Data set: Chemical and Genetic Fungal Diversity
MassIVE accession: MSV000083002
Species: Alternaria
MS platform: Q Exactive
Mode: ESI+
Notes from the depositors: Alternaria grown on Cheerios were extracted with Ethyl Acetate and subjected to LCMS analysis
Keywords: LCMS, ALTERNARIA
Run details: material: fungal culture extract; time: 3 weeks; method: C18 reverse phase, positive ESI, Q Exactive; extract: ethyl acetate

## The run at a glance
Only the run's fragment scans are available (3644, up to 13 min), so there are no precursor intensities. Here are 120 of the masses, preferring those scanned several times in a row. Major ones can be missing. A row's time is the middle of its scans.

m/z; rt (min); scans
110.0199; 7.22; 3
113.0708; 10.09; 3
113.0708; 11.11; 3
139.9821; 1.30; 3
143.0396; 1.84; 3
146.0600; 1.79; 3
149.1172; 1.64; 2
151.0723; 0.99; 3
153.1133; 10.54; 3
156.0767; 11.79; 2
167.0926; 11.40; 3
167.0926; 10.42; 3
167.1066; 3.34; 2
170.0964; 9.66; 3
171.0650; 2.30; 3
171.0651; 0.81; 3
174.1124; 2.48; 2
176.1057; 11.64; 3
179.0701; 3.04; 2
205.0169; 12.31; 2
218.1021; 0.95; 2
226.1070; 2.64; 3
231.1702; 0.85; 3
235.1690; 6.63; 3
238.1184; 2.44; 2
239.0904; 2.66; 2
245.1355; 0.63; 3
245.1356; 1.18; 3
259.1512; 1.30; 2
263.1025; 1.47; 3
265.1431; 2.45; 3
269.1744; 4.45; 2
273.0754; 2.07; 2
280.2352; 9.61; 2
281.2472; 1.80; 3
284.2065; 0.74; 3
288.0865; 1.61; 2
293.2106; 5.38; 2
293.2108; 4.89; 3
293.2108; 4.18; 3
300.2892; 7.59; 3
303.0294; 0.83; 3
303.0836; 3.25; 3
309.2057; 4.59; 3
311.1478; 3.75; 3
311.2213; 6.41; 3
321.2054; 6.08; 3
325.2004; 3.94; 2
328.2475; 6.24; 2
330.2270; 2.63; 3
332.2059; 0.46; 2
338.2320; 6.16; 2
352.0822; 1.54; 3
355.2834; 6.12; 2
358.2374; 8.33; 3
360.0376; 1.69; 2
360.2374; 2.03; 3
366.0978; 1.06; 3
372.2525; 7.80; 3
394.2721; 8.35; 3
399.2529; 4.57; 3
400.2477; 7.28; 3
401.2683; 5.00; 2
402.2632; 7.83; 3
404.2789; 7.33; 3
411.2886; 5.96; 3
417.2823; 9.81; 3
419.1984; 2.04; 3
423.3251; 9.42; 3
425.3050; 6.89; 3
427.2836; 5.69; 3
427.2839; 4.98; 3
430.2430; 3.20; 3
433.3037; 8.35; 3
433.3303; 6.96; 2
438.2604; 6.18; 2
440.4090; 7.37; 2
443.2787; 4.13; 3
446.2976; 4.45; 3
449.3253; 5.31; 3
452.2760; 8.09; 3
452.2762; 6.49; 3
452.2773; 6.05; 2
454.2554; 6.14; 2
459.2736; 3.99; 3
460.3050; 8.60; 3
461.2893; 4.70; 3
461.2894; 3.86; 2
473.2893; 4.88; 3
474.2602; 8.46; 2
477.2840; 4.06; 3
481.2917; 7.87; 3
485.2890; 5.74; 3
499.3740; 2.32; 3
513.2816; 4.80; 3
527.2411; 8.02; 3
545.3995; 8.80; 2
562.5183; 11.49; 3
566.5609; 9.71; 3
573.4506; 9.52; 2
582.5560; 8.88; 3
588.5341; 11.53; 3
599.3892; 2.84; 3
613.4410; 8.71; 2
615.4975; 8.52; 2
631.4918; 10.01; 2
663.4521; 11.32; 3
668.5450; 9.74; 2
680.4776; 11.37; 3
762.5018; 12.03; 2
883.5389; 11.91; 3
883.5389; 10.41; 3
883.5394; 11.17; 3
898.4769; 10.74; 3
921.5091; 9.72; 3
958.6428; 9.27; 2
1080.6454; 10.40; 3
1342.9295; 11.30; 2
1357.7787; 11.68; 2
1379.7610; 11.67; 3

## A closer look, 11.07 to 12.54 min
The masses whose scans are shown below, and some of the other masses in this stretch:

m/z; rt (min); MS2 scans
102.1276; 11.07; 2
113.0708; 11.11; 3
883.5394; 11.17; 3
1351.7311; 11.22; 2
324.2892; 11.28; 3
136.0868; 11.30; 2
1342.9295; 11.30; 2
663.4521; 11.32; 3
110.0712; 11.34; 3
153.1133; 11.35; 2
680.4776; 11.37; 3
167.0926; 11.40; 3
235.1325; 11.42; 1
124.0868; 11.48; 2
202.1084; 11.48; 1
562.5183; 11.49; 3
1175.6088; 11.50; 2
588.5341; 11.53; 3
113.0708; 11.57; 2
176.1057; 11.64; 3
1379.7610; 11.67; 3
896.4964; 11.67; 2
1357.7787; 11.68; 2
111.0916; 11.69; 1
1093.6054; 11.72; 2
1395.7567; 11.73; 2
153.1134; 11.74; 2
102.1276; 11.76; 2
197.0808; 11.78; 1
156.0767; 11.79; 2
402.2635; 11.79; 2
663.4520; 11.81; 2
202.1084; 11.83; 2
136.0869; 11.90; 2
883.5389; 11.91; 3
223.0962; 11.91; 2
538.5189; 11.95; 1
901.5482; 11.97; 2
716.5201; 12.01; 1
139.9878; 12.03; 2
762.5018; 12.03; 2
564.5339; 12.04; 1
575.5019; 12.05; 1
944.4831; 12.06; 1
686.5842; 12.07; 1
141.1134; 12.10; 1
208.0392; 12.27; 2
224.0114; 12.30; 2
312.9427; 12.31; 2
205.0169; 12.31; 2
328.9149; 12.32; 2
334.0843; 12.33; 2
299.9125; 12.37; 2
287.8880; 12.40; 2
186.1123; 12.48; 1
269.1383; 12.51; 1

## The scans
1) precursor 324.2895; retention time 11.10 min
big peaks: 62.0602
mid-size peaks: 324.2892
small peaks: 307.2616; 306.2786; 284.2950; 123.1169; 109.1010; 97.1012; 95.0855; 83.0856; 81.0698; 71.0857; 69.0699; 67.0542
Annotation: [M+H]+ of NAE 18:2, C20H37NO2. Confidence 0.98.
Annotated peaks: 324.2892: C20H38NO2+ (precursor); 109.1010: C8H13+; 95.0855: C7H11+; 81.0698: C6H9+; 67.0542: C5H7+; 62.0602: C2H8NO+

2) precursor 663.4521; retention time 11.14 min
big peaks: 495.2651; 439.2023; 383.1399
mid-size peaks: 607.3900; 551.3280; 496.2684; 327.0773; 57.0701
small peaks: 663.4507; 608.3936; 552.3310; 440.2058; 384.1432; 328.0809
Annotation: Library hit: Tris(2,4-di-tert-butylphenyl)phosphate; C42H63O4P; [M+H]+; CC(C)(C)c1ccc(OP(=O)(Oc2ccc(C(C)(C)C)cc2C(C)(C)C)Oc2ccc(C(C)(C)C)cc2C(C)(C)C)c(C(C)(C)C)c1. Class: Organic acids and derivatives > Organic phosphoric acids and derivatives.
Annotated peaks: 663.4507: C42H64O4P+ (precursor); 607.3900: C38H56O4P+ (C4H8 lost); 551.3280: C34H48O4P+; 495.2651: C30H40O4P+; 439.2023: C26H32O4P+; 383.1399: C22H24O4P+; 327.0773: C18H16O4P+

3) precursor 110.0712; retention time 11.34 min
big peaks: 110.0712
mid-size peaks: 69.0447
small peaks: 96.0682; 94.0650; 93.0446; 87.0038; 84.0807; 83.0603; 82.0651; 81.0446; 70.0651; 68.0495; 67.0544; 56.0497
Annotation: The ion is C5H8N3+. Confidence 1.00.
Annotated peaks: 110.0712: C5H8N3+ (precursor); 93.0446: C5H5N2+ (NH3 lost); 83.0603: C4H7N2+ (HCN lost); 81.0446: C4H5N2+ (CH3N lost); 70.0651: C4H8N+ (CN2 lost); 69.0447: C3H5N2+ (C2H3N lost); 68.0495: C4H6N+ (CH2N2 lost); 56.0497: C3H6N+ (C2H2N2 lost)

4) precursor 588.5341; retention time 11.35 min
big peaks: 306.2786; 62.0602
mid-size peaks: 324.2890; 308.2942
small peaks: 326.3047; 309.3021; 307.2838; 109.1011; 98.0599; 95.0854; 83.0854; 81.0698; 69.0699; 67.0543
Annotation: C38H70NO3+; most likely C38H69NO3 as [M+H]+. No structure assigned. Confidence 0.92. Likely class: Fatty Acyls.
Candidates for C38H69NO3 [M+H]+, with the chance of each: CCCCCC=CCC=CCCCCCCCC(=O)NCCOC(=O)CCCCCCCC=CCCCCCCCC (in silico), p=0.19; none of these, p=0.81
Annotated peaks: 326.3047: C20H40NO2+; 324.2890: C20H38NO2+; 308.2942: C20H38NO+; 306.2786: C20H36NO+; 95.0854: C7H11+; 62.0602: C2H8NO+

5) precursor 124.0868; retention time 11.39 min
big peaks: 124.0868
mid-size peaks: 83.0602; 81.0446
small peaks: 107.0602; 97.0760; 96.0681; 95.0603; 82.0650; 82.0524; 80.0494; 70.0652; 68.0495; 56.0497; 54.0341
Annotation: The ion is C6H10N3+. Confidence 1.00.
Annotated peaks: 124.0868: C6H10N3+ (precursor); 107.0602: C6H7N2+ (NH3 lost); 97.0760: C5H9N2+ (HCN lost); 95.0603: C5H7N2+ (CH3N lost); 83.0602: C4H7N2+ (C2H3N lost); 82.0650: C5H8N+ (CH2N2 lost); 81.0446: C4H5N2+ (C2H5N lost); 80.0494: C5H6N+ (CH4N2 lost); 68.0495: C4H6N+ (C2H4N2 lost); 56.0497: C3H6N+ (C3H4N2 lost); 54.0341: C3H4N+ (C3H6N2 lost)

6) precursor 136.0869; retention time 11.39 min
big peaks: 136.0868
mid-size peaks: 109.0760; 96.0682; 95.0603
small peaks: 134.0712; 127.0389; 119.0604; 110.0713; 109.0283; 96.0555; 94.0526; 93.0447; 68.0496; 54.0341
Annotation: The ion is C7H10N3+. Confidence 1.00.
Annotated peaks: 136.0868: C7H10N3+ (precursor); 119.0604: C7H7N2+ (NH3 lost); 110.0713: C5H8N3+ (C2H2 lost); 109.0760: C6H9N2+ (HCN lost); 96.0555: C4H6N3+ (C3H4 lost); 95.0603: C5H7N2+ (C2H3N lost); 94.0526: C5H6N2+•; 93.0447: C5H5N2+ (C2H5N lost); 68.0496: C4H6N+ (C3H4N2 lost); 54.0341: C3H4N+ (C4H6N2 lost)

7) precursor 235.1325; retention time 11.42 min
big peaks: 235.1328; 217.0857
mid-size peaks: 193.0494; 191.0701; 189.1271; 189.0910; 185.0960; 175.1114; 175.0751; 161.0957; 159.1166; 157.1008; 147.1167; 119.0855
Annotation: The ion is C14H19O3+. Confidence 0.99. Likely class: Pyrans.
Candidates for C14H18O3 [M+H]+, with the chance of each: Phomenin B, CC=C(C)C=C(C)c1cc(OC)c(C)c(=O)o1, p=0.11; CC=C(C)C=C(C)c1oc(=O)cc(OC)c1C, p=0.07; none of these, p=0.82
Annotated peaks: 235.1328: C14H19O3+ (precursor); 191.0701: C11H11O3+ (C3H8 lost); 189.1271: C13H17O+ (CH2O2 lost); 189.0910: C12H13O2+ (C2H6O lost); 185.0960: C13H13O+; 175.1114: C12H15O+ (C2H4O2 lost); 175.0751: C11H11O2+ (C3H8O lost); 161.0957: C11H13O+ (C3H6O2 lost); 159.1166: C12H15+ (C2H4O3 lost); 157.1008: C12H13+ (C2H6O3 lost); 147.1167: C11H15+ (C3H4O3 lost); 119.0855: C9H11+

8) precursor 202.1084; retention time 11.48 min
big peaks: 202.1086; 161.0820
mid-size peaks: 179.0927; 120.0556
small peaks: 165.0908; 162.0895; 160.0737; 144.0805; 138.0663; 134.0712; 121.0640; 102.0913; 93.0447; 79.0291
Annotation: The ion is C10H12N5+. Confidence 0.99.
Annotated peaks: 202.1086: C10H12N5+ (precursor); 161.0820: C8H9N4+ (C2H3N lost); 134.0712: C7H8N3+ (C3H4N2 lost); 120.0556: C6H6N3+ (C4H6N2 lost); 93.0447: C5H5N2+; 79.0291: C4H3N2+

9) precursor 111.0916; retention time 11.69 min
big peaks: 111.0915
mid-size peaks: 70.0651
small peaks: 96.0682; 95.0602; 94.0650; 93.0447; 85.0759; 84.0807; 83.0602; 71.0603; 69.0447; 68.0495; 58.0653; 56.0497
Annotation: The ion is C6H11N2+. Confidence 1.00.
Annotated peaks: 111.0915: C6H11N2+ (precursor); 95.0602: C5H7N2+ (CH4 lost); 94.0650: C6H8N+ (NH3 lost); 85.0759: C4H9N2+ (C2H2 lost); 84.0807: C5H10N+ (HCN lost); 83.0602: C4H7N2+ (C2H4 lost); 71.0603: C3H7N2+ (C3H4 lost); 70.0651: C4H8N+ (C2H3N lost); 69.0447: C3H5N2+ (C3H6 lost); 68.0495: C4H6N+ (C2H5N lost); 58.0653: C3H8N+ (C3H3N lost); 56.0497: C3H6N+ (C3H5N lost)

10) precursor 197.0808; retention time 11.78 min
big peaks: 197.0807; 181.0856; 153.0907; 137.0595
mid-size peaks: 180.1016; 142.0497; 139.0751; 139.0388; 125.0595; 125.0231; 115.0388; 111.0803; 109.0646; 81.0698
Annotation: The ion is C10H13O4+. Confidence 0.99.
Annotated peaks: 197.0807: C10H13O4+ (precursor); 153.0907: C9H13O2+ (CO2 lost); 139.0751: C8H11O2+ (C2H2O2 lost); 139.0388: C7H7O3+ (C3H6O lost); 137.0595: C8H9O2+ (C2H4O2 lost); 125.0595: C7H9O2+ (C3H4O2 lost); 125.0231: C6H5O3+ (C4H8O lost); 115.0388: C5H7O3+ (C5H6O lost); 111.0803: C7H11O+ (C3H2O3 lost); 109.0646: C7H9O+ (C3H4O3 lost); 81.0698: C6H9+

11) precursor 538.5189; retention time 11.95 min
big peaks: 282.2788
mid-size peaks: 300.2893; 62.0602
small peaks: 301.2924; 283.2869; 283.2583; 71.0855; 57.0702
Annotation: C34H68NO3+; most likely C34H67NO3 as [M+H]+. No structure assigned. Confidence 0.96. Likely class: Fatty Acyls.
Candidates for C34H67NO3 [M+H]+, with the chance of each: 2-(hexadecanoylamino)ethyl hexadecanoate, CCCCCCCCCCCCCCCC(=O)NCCOC(=O)CCCCCCCCCCCCCCC, p=0.16; N-hexadecanoyl-N-(2-hydroxyethyl)hexadecanamide, CCCCCCCCCCCCCCCC(=O)N(CCO)C(=O)CCCCCCCCCCCCCCC, p=0.16; 2-(2-heptylnonanoylamino)ethyl 2-hexyldecanoate, CCCCCCCCC(CCCCCC)C(=O)OCCNC(=O)C(CCCCCCC)CCCCCCC, p=0.04; none of these, p=0.64
Annotated peaks: 300.2893: C18H38NO2+; 282.2788: C18H36NO+; 62.0602: C2H8NO+

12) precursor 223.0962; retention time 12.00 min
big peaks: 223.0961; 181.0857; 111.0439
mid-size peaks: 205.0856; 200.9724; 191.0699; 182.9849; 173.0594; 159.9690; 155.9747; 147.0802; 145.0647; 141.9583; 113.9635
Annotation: C12H15O4+; most likely C12H14O4 as [M+H]+. No structure assigned. Confidence 0.88.
Annotated peaks: 223.0961: C12H15O4+ (precursor); 205.0856: C12H13O3+ (H2O lost); 191.0699: C11H11O3+ (CH4O lost); 181.0857: C10H13O3+ (C2H2O lost); 173.0594: C11H9O2+; 147.0802: C10H11O+ (C2H4O3 lost); 145.0647: C10H9O+ (C2H6O3 lost); 111.0439: C6H7O2+

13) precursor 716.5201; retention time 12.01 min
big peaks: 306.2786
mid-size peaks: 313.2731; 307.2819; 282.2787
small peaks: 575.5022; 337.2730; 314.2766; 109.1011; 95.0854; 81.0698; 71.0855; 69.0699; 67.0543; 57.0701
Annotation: [M+H]+ of PE 34:2, C39H74NO8P. Confidence 0.92.
Annotated peaks: 575.5022: C37H67O4+; 313.2731: C19H37O3+; 306.2786: C20H36NO+; 282.2787: C18H36NO+; 95.0854: C7H11+; 81.0698: C6H9+; 71.0855: C5H11+; 57.0701: C4H9+

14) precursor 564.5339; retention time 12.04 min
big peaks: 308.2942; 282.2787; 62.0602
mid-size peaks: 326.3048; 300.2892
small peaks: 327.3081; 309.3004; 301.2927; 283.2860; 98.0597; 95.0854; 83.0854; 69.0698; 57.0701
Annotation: C36H70NO3+; most likely C36H69NO3 as [M+H]+. No structure assigned. Confidence 0.92. Likely class: Fatty Acyls.
Candidates for C36H69NO3 [M+H]+, with the chance of each: N-hexadecanoyl-N-(2-hydroxyethyl)octadec-9-enamide, CCCCCCCCC=CCCCCCCCC(=O)N(CCO)C(=O)CCCCCCCCCCCCCCC, p=0.19; CCCCCCCCC=CCCCCCCCC(=O)NCCOC(=O)CCCCCCCCCCCCCCC (in silico), p=0.10; CCCCCCCCC=CCCCCCCCC(=O)OCCNC(=O)CCCCCCCCCCCCCCC (in silico), p=0.07; none of these, p=0.64
Annotated peaks: 326.3048: C20H40NO2+; 308.2942: C20H38NO+; 300.2892: C18H38NO2+; 282.2787: C18H36NO+; 62.0602: C2H8NO+

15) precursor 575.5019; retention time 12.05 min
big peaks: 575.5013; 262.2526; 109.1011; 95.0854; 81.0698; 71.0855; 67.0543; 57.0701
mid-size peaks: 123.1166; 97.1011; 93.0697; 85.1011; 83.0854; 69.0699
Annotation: The ion is C37H67O4+. Confidence 1.00. Likely class: Glycerolipids.
Annotated peaks: 575.5013: C37H67O4+ (precursor); 123.1166: C9H15+; 109.1011: C8H13+; 97.1011: C7H13+; 95.0854: C7H11+; 93.0697: C7H9+; 85.1011: C6H13+; 83.0854: C6H11+; 81.0698: C6H9+; 71.0855: C5H11+; 69.0699: C5H9+; 67.0543: C5H7+; 57.0701: C4H9+

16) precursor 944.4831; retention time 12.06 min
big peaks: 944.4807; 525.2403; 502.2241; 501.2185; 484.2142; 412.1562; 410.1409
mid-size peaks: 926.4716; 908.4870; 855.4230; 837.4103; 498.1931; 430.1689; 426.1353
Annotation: Precursor loses H2O to 926.4716. No confident formula. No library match.

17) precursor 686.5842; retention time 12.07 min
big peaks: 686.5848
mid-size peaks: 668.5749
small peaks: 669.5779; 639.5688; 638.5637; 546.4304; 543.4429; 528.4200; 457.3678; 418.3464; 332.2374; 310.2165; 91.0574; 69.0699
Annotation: Precursor loses H2O to 668.5749. Candidate ion formulas, none certain: C47H76NO2+, score 0.60. Under C47H76NO2+: assigned product ions: 668.5749 C47H74NO+, 638.5637 C46H72N+, 546.4304 C37H56NO2+, 528.4200 C37H54NO+, 418.3464 C30H44N+, 332.2374 C24H30N+, 310.2165 C21H28NO+, 69.0699 C5H9+. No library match.

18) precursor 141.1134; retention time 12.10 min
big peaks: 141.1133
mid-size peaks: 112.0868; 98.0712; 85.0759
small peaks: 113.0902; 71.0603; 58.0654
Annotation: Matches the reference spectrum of Methenamine. Formula C6H12N4, ion [M+H]+, structure C1N2CN3CN(C2)CN1C3. Compound class: Organoheterocyclic compounds > Triazinanes.
Annotated peaks: 141.1133: C6H13N4+ (precursor); 112.0868: C5H10N3+ (CH3N lost); 98.0712: C4H8N3+ (C2H5N lost); 85.0759: C4H9N2+ (C2H4N2 lost); 71.0603: C3H7N2+ (C3H6N2 lost); 58.0654: C3H8N+ (C3H5N3 lost)

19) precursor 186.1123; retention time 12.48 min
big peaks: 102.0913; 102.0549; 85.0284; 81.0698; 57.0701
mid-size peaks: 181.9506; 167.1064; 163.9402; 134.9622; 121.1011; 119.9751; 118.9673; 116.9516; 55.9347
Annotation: C9H16NO3+; most likely C9H15NO3 as [M+H]+. No structure assigned. Confidence 0.96.
Candidates for C9H15NO3 [M+H]+, with the chance of each: 2-methyl-N-(3-oxobutanoyl)butanamide, CCC(C)C(=O)NC(=O)CC(C)=O, p=0.04; N-(3-oxobutanoyl)pentanamide, CCCCC(=O)NC(=O)CC(C)=O, p=0.03; CC(=O)CC(=O)NC(=O)CC(C)C (in silico), p=0.03; none of these, p=0.90
Annotated peaks: 102.0913: C5H12NO+ (C4H4O2 lost); 102.0549: C4H8NO2+ (C5H8O lost); 85.0284: C4H5O2+; 81.0698: C6H9+; 57.0701: C4H9+

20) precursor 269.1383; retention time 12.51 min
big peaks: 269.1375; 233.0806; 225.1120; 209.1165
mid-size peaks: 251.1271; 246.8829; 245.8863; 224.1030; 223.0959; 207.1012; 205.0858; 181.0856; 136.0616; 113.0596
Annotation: C14H21O5+; most likely C14H20O5 as [M+H]+. No structure assigned. Confidence 0.90.
Candidates for C14H20O5 [M+H]+, with the chance of each: COc1cc(C(C)=CC(C)(O)C(C)O)oc(=O)c1C, p=0.10; Chenopodolan A, COC1=C(C)OC2OC(C)=CC(C(C)(O)C(C)O)=C12, p=0.05; none of these, p=0.85
Annotated peaks: 269.1375: C14H21O5+ (precursor); 251.1271: C14H19O4+ (H2O lost); 225.1120: C12H17O4+ (C2H4O lost); 223.0959: C12H15O4+ (C2H6O lost); 209.1165: C12H17O3+ (C2H4O2 lost); 207.1012: C12H15O3+ (C2H6O2 lost); 205.0858: C12H13O3+; 181.0856: C10H13O3+ (C4H8O2 lost); 113.0596: C6H9O2+

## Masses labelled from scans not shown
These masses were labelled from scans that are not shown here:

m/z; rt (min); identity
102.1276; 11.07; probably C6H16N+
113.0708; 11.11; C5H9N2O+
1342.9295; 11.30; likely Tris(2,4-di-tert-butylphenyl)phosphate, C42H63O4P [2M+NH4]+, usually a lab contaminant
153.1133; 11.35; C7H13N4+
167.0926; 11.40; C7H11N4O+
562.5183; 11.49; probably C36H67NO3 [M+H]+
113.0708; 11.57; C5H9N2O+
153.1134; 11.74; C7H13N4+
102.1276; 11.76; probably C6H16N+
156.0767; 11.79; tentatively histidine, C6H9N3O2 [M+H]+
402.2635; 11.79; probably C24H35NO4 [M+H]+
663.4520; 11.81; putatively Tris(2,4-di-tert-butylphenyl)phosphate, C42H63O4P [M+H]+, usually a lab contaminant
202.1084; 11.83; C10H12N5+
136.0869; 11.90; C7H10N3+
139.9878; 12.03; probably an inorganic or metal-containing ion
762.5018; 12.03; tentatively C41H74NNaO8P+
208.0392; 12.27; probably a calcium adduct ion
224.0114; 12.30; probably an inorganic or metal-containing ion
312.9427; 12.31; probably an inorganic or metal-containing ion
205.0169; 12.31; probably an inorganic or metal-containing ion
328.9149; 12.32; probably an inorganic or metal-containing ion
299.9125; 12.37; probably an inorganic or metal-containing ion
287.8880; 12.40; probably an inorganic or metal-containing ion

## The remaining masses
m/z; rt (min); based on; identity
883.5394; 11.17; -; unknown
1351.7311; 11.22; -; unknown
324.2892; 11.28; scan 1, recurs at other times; NAE 18:2, C20H37NO2 [M+H]+ (perhaps background, or a peak's tail)
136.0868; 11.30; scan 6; C7H10N3+
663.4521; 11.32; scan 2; putatively Tris(2,4-di-tert-butylphenyl)phosphate, C42H63O4P [M+H]+, usually a lab contaminant
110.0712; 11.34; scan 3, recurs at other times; C5H8N3+ (perhaps background, or a peak's tail)
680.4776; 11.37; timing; probably [M+NH4]+ of the molecule that gives 663.4521 (putatively Tris(2,4-di-tert-butylphenyl)phosphate), usually a lab contaminant
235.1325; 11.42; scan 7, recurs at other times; C14H19O3+ (perhaps background, or a peak's tail)
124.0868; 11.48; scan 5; C6H10N3+
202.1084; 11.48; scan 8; C10H12N5+
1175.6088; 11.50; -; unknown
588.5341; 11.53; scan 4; probably C38H69NO3 [M+H]+
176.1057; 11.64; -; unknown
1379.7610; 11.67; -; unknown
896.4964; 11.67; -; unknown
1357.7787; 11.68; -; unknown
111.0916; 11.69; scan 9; C6H11N2+
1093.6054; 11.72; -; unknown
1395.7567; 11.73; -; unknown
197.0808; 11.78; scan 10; C10H13O4+
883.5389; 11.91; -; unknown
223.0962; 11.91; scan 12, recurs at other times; probably C12H14O4 [M+H]+ (perhaps background, or a peak's tail)
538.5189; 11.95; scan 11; probably C34H67NO3 [M+H]+
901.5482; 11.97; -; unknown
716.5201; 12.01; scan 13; PE 34:2, C39H74NO8P [M+H]+
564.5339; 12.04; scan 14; probably C36H69NO3 [M+H]+
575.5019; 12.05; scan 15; C37H67O4+
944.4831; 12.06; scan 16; unknown
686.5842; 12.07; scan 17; unknown
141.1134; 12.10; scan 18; putatively Methenamine, C6H12N4 [M+H]+, usually a lab contaminant
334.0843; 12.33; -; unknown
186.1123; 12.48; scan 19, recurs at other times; probably C9H15NO3 [M+H]+ (perhaps background, or a peak's tail)
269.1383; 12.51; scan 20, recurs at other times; probably C14H20O5 [M+H]+ (perhaps background, or a peak's tail)

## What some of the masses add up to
- At 11.32 min, 2 masses probably come from one molecule, putatively Tris(2,4-di-tert-butylphenyl)phosphate (C42H63O4P), usually a lab contaminant: 663.4521 [M+H]+ and 680.4776 [M+NH4]+.